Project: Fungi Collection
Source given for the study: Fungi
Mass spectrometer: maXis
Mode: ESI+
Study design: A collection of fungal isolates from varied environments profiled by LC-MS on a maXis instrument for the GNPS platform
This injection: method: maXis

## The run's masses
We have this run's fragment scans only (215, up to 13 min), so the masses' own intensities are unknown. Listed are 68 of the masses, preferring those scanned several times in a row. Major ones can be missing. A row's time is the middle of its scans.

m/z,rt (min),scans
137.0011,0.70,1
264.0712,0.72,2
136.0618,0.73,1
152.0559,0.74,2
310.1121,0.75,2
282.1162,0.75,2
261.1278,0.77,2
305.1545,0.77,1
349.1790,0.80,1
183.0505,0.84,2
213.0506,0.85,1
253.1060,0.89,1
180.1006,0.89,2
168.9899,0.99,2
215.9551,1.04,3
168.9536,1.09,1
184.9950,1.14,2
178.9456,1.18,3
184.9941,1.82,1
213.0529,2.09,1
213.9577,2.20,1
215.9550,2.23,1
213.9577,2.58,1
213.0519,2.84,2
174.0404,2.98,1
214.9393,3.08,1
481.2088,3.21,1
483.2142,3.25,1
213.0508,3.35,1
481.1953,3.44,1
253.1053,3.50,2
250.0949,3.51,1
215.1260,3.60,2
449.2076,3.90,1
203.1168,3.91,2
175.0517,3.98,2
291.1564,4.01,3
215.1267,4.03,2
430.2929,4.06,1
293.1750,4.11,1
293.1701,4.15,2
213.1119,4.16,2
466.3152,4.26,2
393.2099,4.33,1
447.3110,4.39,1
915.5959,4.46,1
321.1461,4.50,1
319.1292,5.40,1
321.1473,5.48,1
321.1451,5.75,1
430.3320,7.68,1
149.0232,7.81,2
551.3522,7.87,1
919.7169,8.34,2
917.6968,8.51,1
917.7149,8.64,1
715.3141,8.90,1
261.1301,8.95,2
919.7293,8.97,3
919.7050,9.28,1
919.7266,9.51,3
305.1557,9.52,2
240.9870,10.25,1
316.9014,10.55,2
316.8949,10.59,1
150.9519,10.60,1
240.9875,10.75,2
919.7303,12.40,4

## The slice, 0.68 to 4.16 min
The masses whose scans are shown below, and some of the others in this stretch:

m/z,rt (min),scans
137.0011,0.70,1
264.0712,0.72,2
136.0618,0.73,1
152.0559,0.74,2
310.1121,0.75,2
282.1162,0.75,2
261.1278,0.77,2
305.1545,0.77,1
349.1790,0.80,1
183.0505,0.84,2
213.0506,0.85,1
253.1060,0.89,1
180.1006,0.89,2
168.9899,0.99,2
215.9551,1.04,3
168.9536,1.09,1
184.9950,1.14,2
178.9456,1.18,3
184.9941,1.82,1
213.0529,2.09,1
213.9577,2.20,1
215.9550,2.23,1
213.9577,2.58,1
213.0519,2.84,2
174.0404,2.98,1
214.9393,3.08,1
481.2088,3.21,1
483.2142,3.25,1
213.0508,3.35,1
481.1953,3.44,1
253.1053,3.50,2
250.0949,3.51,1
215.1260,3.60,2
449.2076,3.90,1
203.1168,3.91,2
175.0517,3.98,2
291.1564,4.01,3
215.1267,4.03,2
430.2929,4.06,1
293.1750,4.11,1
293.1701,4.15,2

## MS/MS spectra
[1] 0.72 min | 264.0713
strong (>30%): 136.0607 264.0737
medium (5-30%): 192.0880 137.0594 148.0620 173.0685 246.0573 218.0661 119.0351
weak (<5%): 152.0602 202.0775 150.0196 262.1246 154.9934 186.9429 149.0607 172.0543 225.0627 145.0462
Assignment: Unknown.

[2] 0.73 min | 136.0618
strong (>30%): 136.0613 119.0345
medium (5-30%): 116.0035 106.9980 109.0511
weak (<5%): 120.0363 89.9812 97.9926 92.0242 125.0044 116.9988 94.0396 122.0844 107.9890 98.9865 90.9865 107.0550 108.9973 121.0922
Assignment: Ion formula C5H6N5+; adduct and structure open.
Fragment ions:
  m/z 92.0242 C4H2N3+
  m/z 94.0396 C4H4N3+
  m/z 109.0511 C4H5N4+
  m/z 119.0345 C5H3N4+
  m/z 136.0613 C5H6N5+ (precursor)

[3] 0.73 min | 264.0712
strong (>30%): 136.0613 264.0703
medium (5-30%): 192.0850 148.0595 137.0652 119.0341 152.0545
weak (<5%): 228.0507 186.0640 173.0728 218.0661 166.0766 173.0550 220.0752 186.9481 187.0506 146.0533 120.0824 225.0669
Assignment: Unknown.

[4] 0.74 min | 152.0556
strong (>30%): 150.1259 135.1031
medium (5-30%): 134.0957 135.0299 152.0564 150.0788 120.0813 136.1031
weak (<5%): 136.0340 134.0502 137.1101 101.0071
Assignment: Ion formula C5H6N5O+; adduct and structure open. A better scan would help confirm this. Some main peaks are unassigned, so the spectrum may be mixed.

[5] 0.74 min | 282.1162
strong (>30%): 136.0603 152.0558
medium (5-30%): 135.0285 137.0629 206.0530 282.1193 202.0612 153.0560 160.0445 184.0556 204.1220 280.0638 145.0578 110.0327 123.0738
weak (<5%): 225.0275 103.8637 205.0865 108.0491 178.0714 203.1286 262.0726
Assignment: Likely formula C11H15N5O4 ([M+H]+, ion C11H16N5O4+).
Fragment ions:
  m/z 135.0285 C5H3N4O+
  m/z 152.0558 C5H6N5O+
  m/z 153.0560 C8H9O3+
  m/z 178.0714 C7H8N5O+
  m/z 202.0612 C10H8N3O2+
  m/z 282.1193 C11H16N5O4+ (precursor)

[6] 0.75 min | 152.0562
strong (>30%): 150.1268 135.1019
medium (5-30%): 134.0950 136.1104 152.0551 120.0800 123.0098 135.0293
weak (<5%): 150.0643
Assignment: Ion formula C5H6N5O+; adduct and structure open. Some main peaks are unassigned, so the spectrum may be mixed.

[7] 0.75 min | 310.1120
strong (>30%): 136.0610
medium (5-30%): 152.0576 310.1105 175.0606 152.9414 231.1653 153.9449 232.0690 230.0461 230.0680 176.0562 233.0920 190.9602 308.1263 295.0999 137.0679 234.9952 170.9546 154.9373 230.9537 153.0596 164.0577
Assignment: Ion formula probably C12H16N5O5+.
Fragment ions:
  m/z 152.0576 C5H6N5O+
  m/z 230.0680 C10H8N5O2+
  m/z 232.0690 C6H10N5O5+
Ranked candidates for C12H15N5O5 [M+H]+:
  0.22 CC(=O)OC1C(O)C(CO)OC1n1cnc2c(N)ncnc21
  0.14 CC(=O)OCC1OC(n2cnc3c(N)ncnc32)C(O)C1O
  0.05 CCOC(=O)C1OC(n2cnc3c(N)ncnc32)C(O)C1O
  0.59 something else

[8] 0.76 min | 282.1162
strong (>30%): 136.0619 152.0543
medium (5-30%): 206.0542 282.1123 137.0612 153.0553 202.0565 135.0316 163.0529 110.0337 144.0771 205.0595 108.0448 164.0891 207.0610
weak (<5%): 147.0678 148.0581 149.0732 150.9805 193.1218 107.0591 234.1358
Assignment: Likely formula C11H15N5O4 ([M+H]+, ion C11H16N5O4+). A better scan would help confirm this.
Fragment ions:
  m/z 108.0448 C6H6NO+
  m/z 110.0337 C4H4N3O+
  m/z 136.0619 C5H6N5+
  m/z 137.0612 C8H9O2+
  m/z 144.0771 C5H10N3O2+
  m/z 202.0565 C5H8N5O4+
  m/z 205.0595 C10H9N2O3+
  m/z 206.0542 C9H8N3O3+

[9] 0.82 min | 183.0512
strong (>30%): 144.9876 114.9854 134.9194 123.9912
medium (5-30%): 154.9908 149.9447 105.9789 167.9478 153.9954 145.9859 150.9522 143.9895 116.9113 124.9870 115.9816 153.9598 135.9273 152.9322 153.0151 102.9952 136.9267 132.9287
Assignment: Probably not a sample metabolite as such: calcium adduct ion, CaC8H15S+.

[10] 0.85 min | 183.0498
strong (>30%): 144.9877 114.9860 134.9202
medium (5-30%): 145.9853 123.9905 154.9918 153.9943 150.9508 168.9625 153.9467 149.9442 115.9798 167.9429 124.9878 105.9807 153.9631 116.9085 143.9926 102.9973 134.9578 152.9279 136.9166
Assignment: Probably not a sample metabolite as such: calcium adduct ion, CaC8H15S+.

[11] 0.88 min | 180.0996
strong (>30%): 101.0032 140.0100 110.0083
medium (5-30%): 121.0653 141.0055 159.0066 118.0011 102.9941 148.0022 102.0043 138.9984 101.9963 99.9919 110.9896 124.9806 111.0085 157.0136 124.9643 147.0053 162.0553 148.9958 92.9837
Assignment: Ion formula probably C10H14NO2+. A better scan would help confirm this. Some main peaks are unassigned, so the spectrum may be mixed.

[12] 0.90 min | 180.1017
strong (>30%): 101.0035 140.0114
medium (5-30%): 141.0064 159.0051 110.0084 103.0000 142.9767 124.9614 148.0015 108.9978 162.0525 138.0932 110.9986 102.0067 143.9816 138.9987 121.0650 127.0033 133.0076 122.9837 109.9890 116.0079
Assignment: Ion formula probably C10H14NO2+. Some main peaks are unassigned, so the spectrum may be mixed.

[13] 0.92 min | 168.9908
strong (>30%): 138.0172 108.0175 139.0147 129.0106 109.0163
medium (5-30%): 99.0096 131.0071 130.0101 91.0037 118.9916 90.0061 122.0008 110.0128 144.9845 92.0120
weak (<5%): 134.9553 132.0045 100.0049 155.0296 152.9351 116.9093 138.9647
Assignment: Probably not a sample metabolite as such: magnesium adduct ion, MgC6H6O2Cl+.

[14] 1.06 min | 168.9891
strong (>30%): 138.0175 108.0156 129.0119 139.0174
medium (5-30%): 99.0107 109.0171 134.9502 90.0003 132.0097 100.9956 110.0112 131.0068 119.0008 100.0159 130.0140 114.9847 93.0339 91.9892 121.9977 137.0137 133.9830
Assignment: Probably not a sample metabolite as such: magnesium adduct ion, MgC6H6O2Cl+.

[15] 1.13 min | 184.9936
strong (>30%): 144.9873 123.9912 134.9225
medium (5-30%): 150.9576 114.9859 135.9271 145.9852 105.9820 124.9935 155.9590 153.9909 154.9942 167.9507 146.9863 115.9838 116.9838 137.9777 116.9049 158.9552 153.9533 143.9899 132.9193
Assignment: Reads as inorganic or metal-containing ion. A better scan would help confirm this.

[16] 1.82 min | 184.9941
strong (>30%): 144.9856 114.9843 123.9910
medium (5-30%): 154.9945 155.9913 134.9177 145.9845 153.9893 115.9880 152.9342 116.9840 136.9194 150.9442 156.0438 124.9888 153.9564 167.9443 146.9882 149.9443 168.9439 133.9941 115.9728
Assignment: Reads as inorganic or metal-containing ion. A better scan would help confirm this.

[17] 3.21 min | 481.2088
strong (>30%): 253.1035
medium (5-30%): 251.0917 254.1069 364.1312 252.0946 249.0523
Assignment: Formula candidates: C24H33O10+ 0.13.

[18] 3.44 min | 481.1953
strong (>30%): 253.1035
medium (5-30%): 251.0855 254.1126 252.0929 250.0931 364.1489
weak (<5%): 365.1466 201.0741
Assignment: Formula candidates: C26H29N2O7+ 0.12.

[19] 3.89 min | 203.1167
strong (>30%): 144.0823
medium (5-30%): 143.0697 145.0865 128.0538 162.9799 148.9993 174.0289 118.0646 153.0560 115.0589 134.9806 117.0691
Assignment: Formula candidates: C12H15N2O+ 0.66. The first would be C12H14N2O as [M+H]+. Assuming C12H15N2O+: fragment formulas: 144.0823 C10H10N+, 118.0646 C8H8N+, 117.0691 C9H9+. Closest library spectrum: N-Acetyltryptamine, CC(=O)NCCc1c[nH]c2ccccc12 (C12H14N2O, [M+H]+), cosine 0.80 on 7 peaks; too weak to name it.

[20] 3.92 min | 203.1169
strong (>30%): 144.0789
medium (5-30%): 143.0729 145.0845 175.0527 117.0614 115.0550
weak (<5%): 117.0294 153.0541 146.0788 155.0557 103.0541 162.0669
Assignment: Formula candidates: C12H15N2O+ 0.70. The first would be C12H14N2O as [M+H]+. Assuming C12H15N2O+: fragments: 144.0789 C10H10N+, 115.0550 C9H7+, 103.0541 C8H7+. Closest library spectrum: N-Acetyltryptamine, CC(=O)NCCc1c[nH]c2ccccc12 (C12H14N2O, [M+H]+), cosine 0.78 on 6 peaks; too weak to name it.

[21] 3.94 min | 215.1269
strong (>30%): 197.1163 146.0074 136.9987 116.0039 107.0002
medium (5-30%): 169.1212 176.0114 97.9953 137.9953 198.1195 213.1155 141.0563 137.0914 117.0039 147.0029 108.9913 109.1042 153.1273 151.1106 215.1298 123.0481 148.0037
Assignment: Ion formula probably C11H19O4+. Some main peaks are unassigned, so the spectrum may be mixed.

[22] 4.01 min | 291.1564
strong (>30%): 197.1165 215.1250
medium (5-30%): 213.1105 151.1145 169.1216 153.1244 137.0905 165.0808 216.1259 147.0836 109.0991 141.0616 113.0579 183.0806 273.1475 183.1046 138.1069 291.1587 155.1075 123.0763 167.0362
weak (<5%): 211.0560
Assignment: Neutral losses: C6H6 to 213.1105.

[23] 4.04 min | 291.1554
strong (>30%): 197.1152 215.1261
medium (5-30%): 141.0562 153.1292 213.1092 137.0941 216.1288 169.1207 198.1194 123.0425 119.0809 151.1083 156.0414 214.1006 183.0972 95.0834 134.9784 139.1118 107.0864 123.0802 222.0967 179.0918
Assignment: Neutral losses: C6H6 to 213.1092.

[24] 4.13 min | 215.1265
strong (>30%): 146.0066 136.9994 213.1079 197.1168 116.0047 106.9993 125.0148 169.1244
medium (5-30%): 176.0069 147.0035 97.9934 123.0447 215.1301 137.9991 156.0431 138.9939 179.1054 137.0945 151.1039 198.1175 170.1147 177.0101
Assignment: Ion formula probably C11H19O4+. A better scan would help confirm this. Some main peaks are unassigned, so the spectrum may be mixed.

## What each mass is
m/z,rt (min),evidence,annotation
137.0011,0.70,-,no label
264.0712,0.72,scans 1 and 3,no label
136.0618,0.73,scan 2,C5H6N5+
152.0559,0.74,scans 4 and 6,probably C5H6N5O+ (the spectrum may be mixed)
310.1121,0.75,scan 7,tentatively C12H16N5O5+
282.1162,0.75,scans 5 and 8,probably C11H15N5O4 [M+H]+
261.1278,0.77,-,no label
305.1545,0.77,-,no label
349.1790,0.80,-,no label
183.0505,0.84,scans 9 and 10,probably a calcium adduct ion
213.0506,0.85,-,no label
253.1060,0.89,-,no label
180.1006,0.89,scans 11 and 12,tentatively C10H14NO2+ (the spectrum may be mixed)
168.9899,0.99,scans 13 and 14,probably a magnesium adduct ion
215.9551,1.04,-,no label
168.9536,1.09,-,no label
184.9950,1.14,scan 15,probably an inorganic or metal-containing ion
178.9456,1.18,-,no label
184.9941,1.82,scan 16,probably an inorganic or metal-containing ion
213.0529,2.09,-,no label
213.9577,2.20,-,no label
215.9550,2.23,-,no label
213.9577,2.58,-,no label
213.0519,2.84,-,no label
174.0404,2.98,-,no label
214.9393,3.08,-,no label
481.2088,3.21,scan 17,no label
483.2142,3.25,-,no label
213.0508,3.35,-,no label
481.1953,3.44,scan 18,no label
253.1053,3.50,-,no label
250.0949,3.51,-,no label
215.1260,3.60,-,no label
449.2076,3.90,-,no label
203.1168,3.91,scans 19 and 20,no label
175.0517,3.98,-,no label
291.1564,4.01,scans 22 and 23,no label
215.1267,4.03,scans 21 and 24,tentatively C11H19O4+ (the spectrum may be mixed)
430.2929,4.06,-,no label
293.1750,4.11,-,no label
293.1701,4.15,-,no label